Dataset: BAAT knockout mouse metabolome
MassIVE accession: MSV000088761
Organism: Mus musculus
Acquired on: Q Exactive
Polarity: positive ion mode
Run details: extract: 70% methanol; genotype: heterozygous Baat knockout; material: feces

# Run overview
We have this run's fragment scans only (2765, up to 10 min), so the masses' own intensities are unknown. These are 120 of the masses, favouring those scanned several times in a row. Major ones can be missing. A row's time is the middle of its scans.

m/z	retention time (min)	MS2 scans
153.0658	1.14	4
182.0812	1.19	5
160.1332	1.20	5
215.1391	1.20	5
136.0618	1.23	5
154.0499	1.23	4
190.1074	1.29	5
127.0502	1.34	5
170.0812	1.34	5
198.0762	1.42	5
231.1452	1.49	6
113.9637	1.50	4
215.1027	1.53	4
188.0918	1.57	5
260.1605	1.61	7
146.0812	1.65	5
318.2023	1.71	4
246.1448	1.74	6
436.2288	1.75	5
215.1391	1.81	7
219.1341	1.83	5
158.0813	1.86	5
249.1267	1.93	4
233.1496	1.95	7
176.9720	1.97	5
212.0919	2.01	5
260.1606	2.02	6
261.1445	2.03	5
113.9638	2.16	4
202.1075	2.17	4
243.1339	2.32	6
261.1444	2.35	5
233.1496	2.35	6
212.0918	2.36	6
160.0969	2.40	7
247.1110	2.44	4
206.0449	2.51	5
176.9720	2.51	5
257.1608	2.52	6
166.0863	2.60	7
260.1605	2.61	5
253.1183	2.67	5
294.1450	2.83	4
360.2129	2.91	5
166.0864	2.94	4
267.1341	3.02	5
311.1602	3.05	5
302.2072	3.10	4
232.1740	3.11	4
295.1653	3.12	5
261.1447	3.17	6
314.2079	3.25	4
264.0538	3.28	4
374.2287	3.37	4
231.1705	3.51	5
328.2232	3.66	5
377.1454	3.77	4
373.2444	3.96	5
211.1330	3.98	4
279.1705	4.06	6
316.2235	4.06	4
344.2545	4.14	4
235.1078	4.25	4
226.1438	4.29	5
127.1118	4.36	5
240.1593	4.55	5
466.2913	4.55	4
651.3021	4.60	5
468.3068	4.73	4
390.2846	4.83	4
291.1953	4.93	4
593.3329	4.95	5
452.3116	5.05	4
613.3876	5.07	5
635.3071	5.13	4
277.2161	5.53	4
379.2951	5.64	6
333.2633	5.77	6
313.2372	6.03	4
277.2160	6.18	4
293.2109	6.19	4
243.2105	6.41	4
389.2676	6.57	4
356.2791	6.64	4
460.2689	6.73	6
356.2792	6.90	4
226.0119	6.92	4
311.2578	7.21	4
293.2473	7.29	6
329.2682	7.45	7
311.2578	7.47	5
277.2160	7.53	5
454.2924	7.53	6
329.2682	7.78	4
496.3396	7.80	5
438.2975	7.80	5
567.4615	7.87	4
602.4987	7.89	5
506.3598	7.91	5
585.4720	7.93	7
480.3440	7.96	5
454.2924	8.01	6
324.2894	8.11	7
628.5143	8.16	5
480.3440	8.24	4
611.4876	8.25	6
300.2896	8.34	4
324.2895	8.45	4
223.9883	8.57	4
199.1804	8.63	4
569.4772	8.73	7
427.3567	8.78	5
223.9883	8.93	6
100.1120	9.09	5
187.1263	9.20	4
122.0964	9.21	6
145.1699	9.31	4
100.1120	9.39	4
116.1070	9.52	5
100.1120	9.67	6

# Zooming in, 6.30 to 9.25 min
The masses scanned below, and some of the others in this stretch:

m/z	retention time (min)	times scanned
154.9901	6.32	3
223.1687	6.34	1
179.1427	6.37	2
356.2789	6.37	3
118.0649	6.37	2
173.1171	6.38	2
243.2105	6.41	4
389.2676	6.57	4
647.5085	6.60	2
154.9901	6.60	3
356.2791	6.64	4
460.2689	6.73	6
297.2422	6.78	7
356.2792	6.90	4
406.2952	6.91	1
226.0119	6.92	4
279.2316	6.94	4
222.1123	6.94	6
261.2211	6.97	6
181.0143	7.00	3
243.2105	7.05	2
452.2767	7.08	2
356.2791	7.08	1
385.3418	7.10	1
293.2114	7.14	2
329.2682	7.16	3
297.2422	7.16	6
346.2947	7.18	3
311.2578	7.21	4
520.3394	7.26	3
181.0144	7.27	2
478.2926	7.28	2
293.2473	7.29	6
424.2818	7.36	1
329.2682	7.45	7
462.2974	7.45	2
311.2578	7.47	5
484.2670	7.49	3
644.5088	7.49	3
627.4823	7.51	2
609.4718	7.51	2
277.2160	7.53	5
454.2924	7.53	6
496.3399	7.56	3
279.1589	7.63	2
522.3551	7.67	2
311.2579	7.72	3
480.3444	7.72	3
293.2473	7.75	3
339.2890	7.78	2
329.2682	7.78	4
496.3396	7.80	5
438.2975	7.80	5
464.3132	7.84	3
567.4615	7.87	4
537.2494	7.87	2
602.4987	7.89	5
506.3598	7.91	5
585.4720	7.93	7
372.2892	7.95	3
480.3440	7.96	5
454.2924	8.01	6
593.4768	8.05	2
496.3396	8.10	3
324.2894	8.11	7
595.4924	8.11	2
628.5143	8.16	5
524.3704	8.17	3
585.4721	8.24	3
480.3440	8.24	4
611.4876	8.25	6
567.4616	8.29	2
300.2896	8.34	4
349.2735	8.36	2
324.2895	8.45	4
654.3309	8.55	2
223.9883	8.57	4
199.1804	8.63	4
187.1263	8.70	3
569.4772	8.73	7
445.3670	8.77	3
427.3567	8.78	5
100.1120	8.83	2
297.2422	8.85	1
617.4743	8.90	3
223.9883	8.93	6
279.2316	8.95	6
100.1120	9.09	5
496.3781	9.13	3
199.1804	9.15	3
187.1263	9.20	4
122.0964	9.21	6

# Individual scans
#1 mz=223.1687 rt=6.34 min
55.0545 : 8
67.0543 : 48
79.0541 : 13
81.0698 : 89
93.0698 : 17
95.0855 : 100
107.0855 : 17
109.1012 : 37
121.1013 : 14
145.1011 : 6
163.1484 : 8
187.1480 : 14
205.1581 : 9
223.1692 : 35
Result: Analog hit: FA 17:2;O | [M+H-H2O]+ | delta -42.0470 | -C3H6. 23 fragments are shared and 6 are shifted. Ion formula C14H23O2+. The link is tentative.

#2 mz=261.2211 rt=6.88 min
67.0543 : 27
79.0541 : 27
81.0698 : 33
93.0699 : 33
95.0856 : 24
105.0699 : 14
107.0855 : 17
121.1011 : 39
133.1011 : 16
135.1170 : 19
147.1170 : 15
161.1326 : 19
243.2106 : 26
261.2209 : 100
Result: Ion formula C18H29O+; adduct and structure open.

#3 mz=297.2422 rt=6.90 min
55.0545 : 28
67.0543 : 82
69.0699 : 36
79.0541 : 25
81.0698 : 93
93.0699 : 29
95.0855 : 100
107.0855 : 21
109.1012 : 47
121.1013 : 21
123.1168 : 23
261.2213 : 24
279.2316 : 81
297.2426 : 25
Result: Ion formula C18H33O3+; adduct and structure open.

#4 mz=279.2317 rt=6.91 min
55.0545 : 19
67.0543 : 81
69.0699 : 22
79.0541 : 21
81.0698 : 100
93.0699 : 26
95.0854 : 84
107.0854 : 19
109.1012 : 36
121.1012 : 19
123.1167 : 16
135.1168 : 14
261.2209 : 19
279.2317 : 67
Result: Ion formula C18H31O2+; adduct and structure open. Class: Fatty Acyls.

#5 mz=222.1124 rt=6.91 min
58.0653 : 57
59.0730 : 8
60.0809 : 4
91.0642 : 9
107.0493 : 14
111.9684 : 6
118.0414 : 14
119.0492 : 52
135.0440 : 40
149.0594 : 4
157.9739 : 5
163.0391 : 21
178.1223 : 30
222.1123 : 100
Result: Ion formula C12H16NO3+; adduct and structure open.

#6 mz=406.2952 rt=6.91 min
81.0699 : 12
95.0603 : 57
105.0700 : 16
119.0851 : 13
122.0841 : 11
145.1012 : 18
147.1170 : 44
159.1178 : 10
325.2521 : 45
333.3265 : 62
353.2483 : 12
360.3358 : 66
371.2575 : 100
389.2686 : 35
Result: C24H40NO4+; most likely C24H36O4 as [M+NH4]+. No structure assigned. Class: Steroids and steroid derivatives.
Chance of each structure for C24H36O4 [M+NH4]+: 3,12-Diketocholanic acid, CC(CCC(=O)O)C1CCC2C3CCC4CC(=O)CCC4(C)C3CC(=O)C12C, p=44%; 3,7-Diketocholanic acid, CC(CCC(=O)O)C1CCC2C3C(=O)CC4CC(=O)CCC4(C)C3CCC12C, p=8%; CC(CCCO)C1CCC2C3C(=O)CC4CC(=O)CCC4(C)C3CC(=O)C12C, p=5%; CC(CCC(=O)O)C1CCC2C3CCC4CCCC(=O)C4(C)C3CC(=O)C12C, p=3%; other, p=40%

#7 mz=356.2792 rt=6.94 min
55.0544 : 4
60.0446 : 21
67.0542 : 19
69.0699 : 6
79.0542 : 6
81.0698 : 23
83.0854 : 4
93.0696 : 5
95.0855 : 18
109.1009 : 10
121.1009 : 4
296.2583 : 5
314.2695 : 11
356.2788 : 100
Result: Ion formula C20H38NO4+; adduct and structure open.

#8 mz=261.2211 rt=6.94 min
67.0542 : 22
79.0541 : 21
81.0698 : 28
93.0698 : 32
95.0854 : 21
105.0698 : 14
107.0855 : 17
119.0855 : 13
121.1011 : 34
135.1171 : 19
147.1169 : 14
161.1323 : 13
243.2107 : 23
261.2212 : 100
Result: Ion formula C18H29O+; adduct and structure open.

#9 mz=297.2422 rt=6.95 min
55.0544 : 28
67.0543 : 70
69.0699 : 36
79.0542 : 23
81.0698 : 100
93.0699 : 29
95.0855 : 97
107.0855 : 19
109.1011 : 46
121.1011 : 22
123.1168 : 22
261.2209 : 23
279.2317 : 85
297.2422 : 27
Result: Ion formula C18H33O3+; adduct and structure open.

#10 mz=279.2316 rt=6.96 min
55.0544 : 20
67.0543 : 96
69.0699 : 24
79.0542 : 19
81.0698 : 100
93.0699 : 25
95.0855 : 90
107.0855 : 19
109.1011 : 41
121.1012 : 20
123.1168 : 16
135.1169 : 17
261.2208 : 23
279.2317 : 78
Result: Ion formula C18H31O2+; adduct and structure open. Class: Fatty Acyls.

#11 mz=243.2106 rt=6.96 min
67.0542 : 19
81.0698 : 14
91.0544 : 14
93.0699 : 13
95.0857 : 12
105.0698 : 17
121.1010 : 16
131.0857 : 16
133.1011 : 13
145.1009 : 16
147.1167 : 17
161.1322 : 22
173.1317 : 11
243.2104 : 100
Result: Ion formula C18H27+; adduct and structure open.

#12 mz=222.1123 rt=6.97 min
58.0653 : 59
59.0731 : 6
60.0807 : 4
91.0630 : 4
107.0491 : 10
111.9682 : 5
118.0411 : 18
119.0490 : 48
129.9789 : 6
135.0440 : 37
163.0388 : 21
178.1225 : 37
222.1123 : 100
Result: Ion formula C12H16NO3+; adduct and structure open.

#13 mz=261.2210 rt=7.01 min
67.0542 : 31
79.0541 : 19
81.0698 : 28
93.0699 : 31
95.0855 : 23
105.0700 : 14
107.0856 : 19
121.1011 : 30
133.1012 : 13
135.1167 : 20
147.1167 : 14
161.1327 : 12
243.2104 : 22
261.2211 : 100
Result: Ion formula C18H29O+; adduct and structure open.

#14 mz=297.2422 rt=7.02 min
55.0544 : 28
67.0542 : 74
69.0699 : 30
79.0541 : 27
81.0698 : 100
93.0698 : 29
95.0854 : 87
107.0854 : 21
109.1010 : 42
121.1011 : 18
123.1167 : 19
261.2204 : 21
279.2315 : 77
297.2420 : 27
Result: Ion formula C18H33O3+; adduct and structure open.

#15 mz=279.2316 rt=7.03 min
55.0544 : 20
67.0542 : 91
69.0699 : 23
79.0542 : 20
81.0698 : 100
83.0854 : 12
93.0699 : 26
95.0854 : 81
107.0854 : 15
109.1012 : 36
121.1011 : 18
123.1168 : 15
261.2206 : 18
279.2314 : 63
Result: Ion formula C18H31O2+; adduct and structure open. Class: Fatty Acyls.

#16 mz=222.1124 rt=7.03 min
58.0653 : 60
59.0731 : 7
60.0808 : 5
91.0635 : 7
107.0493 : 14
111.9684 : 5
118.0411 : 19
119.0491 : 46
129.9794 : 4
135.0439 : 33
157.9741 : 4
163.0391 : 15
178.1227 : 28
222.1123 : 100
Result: Ion formula C12H16NO3+; adduct and structure open.

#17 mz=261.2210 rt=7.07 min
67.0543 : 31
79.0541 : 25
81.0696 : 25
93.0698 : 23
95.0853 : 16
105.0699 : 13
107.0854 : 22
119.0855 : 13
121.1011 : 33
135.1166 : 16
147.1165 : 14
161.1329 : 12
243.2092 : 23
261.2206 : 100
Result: Ion formula C18H29O+; adduct and structure open.

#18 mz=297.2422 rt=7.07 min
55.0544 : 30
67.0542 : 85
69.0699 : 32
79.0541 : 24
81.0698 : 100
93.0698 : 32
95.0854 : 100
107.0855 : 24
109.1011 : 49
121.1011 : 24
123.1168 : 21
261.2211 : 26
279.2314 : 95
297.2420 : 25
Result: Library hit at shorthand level: FA 18:2;O | C18H32O3 | [M+H]+. Compound class: fatty acid.

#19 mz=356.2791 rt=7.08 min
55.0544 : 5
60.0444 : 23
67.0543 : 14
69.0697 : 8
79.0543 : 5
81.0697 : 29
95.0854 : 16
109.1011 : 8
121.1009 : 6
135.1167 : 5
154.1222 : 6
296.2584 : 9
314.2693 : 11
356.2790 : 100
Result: Ion formula C20H38NO4+; adduct and structure open.

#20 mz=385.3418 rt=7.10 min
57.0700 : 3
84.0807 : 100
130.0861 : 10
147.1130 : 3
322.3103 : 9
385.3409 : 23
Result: C22H45N2O3+; most likely C22H44N2O3 as [M+H]+. No structure assigned. Class: Carboxylic acids and derivatives.
Chance of each structure for C22H44N2O3 [M+H]+: 2-amino-6-(hexadecanoylamino)hexanoic acid, CCCCCCCCCCCCCCCC(=O)NCCCCC(N)C(=O)O, p=18%; Lys-C16:0, CCCCCCCCCCCCCCCC(=O)NC(CCCCN)C(=O)O, p=12%; other, p=70%

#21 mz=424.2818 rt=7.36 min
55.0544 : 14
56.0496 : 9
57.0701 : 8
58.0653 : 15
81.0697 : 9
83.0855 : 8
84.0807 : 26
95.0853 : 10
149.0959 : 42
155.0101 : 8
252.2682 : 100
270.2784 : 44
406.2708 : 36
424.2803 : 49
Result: C20H43NO6P+; most likely C20H42NO6P as [M+H]+. No structure assigned. Class: Glycerophospholipids.

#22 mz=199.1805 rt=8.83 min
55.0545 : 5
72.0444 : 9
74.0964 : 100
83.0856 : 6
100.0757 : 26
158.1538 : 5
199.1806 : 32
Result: C11H23N2O+; most likely C11H22N2O as [M+H]+. No structure assigned. Class: Organic carbonic acids and derivatives.
Chance of each structure for C11H22N2O [M+H]+: 3-cyclohexyl-1,1-diethylurea, CCN(CC)C(=O)NC1CCCCC1, p=20%; other, p=80%

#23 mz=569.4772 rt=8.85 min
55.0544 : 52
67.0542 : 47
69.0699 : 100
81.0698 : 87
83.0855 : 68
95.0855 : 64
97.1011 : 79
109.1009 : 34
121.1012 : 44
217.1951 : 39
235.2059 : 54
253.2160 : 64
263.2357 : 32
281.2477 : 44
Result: Ion formula probably C34H65O6+.

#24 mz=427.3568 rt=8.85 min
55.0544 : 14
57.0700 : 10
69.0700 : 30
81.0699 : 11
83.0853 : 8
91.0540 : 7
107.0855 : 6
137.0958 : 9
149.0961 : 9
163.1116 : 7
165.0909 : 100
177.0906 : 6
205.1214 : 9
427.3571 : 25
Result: Ion formula C29H47O2+; adduct and structure open. Class: Prenol lipids.

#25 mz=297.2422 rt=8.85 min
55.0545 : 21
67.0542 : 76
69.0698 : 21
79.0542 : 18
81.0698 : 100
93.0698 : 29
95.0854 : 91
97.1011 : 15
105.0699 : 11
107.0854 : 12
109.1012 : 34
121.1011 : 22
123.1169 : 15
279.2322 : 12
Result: Ion formula C18H33O3+; adduct and structure open.

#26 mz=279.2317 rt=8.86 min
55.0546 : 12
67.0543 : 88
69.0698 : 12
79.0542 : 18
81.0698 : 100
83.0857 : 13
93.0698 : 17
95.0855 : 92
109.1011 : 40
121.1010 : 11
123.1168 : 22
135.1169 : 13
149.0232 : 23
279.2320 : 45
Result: Ion formula C18H31O2+; adduct and structure open. Class: Fatty Acyls.

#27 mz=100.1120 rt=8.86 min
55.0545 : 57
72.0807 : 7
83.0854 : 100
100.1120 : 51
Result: Ion formula C6H14N+; adduct and structure open. Class: Organonitrogen compounds.

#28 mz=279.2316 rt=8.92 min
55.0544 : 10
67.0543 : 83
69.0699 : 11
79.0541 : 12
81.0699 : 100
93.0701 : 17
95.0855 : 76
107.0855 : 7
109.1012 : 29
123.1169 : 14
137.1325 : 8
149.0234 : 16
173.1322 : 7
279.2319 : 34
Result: Ion formula C18H31O2+; adduct and structure open. Class: Fatty Acyls.

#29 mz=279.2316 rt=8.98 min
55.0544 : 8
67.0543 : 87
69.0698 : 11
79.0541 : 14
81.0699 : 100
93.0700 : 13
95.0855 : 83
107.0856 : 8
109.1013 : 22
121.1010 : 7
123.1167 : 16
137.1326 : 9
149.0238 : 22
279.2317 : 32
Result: Ion formula C18H31O2+; adduct and structure open. Class: Fatty Acyls.

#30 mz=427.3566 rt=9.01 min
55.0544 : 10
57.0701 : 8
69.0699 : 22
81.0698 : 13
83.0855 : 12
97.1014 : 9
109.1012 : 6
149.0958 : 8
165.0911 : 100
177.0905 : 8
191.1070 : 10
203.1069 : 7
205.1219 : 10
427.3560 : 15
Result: Ion formula C29H47O2+; adduct and structure open. Class: Prenol lipids.

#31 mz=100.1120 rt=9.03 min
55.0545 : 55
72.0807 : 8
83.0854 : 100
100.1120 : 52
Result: Ion formula C6H14N+; adduct and structure open. Class: Organonitrogen compounds.

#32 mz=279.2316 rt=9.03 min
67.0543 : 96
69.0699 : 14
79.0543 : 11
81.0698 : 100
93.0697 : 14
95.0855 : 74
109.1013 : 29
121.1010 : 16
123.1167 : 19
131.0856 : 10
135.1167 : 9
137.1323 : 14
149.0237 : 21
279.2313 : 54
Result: Ion formula C18H31O2+; adduct and structure open. Class: Fatty Acyls.

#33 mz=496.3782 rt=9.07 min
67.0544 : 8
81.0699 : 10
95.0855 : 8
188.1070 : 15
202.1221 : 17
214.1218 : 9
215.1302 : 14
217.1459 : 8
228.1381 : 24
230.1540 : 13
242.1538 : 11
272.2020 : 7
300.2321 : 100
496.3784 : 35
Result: Ion formula C32H50NO3+; adduct and structure open.

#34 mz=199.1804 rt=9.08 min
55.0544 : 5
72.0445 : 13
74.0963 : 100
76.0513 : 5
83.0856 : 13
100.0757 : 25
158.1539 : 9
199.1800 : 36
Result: C11H23N2O+; most likely C11H22N2O as [M+H]+. No structure assigned. Class: Organic carbonic acids and derivatives.
Chance of each structure for C11H22N2O [M+H]+: 3-cyclohexyl-1,1-diethylurea, CCN(CC)C(=O)NC1CCCCC1, p=20%; other, p=80%

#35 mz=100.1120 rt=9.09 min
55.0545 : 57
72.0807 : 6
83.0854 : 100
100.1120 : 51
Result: Ion formula C6H14N+; adduct and structure open. Class: Organonitrogen compounds.

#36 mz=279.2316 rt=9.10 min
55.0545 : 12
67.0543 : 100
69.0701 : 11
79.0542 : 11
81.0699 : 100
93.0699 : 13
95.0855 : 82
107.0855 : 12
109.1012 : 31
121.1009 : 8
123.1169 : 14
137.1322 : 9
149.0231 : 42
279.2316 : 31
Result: Ion formula C18H31O2+; adduct and structure open. Class: Fatty Acyls.

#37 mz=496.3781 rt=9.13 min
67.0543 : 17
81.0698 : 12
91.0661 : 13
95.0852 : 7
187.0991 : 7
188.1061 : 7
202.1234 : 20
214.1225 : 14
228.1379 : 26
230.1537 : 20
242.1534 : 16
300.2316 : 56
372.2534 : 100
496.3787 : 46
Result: Ion formula probably C32H50NO3+.

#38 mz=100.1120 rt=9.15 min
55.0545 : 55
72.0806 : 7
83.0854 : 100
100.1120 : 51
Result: Ion formula C6H14N+; adduct and structure open. Class: Organonitrogen compounds.

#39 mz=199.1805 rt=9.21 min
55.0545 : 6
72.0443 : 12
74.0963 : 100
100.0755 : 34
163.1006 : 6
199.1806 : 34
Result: C11H23N2O+; most likely C11H22N2O as [M+H]+. No structure assigned. Class: Organic carbonic acids and derivatives.
Chance of each structure for C11H22N2O [M+H]+: 3-cyclohexyl-1,1-diethylurea, CCN(CC)C(=O)NC1CCCCC1, p=20%; other, p=80%

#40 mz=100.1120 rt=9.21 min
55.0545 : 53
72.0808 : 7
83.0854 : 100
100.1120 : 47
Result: Ion formula C6H14N+; adduct and structure open. Class: Organonitrogen compounds.

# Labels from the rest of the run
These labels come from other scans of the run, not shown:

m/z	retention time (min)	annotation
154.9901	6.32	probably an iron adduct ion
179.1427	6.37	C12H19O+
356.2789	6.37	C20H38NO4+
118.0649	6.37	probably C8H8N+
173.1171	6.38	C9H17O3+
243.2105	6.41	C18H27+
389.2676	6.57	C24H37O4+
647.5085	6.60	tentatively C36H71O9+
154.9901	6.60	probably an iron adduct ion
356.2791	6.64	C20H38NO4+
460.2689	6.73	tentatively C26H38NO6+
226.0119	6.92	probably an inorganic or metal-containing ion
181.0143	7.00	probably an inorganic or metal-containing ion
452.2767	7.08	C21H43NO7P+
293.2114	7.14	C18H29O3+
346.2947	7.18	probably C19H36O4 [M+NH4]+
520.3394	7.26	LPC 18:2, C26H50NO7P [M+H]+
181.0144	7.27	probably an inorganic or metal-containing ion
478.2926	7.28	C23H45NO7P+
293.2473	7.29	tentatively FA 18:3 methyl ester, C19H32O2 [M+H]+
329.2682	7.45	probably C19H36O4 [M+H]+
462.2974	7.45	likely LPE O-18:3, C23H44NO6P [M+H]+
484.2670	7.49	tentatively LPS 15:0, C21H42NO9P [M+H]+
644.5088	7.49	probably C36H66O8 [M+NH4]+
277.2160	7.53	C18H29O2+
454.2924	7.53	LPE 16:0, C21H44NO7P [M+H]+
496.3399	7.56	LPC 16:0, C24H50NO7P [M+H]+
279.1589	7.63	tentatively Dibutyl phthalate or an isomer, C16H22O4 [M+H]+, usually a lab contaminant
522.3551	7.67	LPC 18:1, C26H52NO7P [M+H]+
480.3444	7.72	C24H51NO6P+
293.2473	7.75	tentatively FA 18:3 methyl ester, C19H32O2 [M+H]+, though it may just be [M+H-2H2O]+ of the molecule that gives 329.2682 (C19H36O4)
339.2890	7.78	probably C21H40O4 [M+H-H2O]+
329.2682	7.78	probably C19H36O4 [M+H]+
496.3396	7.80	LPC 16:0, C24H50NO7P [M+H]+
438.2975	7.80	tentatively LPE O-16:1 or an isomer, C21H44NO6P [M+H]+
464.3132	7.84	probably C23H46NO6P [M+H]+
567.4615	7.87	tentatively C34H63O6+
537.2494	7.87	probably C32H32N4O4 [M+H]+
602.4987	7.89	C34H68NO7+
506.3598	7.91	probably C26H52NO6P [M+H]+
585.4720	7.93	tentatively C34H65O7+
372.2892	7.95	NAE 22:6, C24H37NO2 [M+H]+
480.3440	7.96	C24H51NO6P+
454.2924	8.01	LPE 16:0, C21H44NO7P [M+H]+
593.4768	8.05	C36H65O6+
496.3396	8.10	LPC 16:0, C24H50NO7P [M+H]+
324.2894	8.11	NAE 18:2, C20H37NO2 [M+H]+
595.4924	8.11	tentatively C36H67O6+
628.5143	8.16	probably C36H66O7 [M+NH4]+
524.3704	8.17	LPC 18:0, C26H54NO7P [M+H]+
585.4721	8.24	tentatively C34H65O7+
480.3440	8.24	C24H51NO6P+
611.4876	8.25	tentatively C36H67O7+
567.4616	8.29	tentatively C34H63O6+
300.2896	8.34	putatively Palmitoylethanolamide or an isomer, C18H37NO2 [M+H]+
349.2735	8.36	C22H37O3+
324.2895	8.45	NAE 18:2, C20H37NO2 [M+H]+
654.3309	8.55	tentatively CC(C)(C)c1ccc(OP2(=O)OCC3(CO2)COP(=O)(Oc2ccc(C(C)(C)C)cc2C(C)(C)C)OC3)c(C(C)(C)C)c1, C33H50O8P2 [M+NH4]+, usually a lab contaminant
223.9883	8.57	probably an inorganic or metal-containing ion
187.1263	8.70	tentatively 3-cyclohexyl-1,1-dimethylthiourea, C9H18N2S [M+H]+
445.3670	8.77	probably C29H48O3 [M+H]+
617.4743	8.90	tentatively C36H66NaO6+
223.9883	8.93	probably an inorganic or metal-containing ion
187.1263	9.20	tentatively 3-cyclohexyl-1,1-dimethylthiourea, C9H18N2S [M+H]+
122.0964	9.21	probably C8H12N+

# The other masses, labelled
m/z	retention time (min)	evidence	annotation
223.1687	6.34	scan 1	C14H23O2+
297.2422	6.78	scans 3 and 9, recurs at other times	C18H33O3+ (perhaps background, or a peak's tail)
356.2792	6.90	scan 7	C20H38NO4+
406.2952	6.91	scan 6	probably C24H36O4 [M+NH4]+
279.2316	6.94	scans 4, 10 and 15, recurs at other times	C18H31O2+ (perhaps background, or a peak's tail)
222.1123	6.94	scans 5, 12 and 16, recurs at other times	C12H16NO3+ (perhaps background, or a peak's tail)
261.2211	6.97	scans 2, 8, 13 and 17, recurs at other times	C18H29O+ (perhaps background, or a peak's tail)
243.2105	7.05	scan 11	C18H27+
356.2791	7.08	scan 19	C20H38NO4+
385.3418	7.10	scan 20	probably C22H44N2O3 [M+H]+
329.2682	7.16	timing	probably [M+H]+ of the molecule that gives 346.2947 (C19H36O4)
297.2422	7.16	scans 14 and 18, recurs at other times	putatively FA 18:2;O, C18H32O3 [M+H]+ (perhaps background, or a peak's tail)
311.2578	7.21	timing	probably [M+H-H2O]+ of the molecule that gives 346.2947 (C19H36O4)
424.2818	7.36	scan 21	probably C20H42NO6P [M+H]+
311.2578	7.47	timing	probably [M+H-H2O]+ of the molecule that gives 329.2682 (C19H36O4)
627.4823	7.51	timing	probably [M+H]+ of the molecule that gives 644.5088 (C36H66O8)
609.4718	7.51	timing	probably [M+H-H2O]+ of the molecule that gives 644.5088 (C36H66O8)
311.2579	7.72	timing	probably [M+H-H2O]+ of the molecule that gives 329.2682 (C19H36O4)
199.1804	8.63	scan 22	probably C11H22N2O [M+H]+
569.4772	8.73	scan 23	tentatively C34H65O6+
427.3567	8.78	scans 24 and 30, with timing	probably [M+H-H2O]+ of the molecule that gives 445.3670 (C29H48O3)
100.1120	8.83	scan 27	C6H14N+
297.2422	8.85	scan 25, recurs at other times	C18H33O3+ (perhaps background, or a peak's tail)
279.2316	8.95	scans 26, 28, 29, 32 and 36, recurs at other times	C18H31O2+ (perhaps background, or a peak's tail)
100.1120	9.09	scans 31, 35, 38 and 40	C6H14N+
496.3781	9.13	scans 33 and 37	C32H50NO3+
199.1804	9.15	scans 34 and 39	probably C11H22N2O [M+H]+

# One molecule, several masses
- At 7.18 min, 3 masses probably come from one molecule, C19H36O4: 346.2947 [M+NH4]+, 329.2682 [M+H]+ and 311.2578 [M+H-H2O]+.
- At 7.45 min, 2 masses probably come from one molecule, C19H36O4: 329.2682 [M+H]+ and 311.2578 [M+H-H2O]+.
- At 7.49 min, 3 masses probably come from one molecule, C36H66O8: 644.5088 [M+NH4]+, 627.4823 [M+H]+ and 609.4718 [M+H-H2O]+.
- At 7.78 min, 2 masses probably come from one molecule, C19H36O4: 329.2682 [M+H]+ and 311.2579 [M+H-H2O]+.
- At 8.77 min, 2 masses probably come from one molecule, C29H48O3: 445.3670 [M+H]+ and 427.3567 [M+H-H2O]+.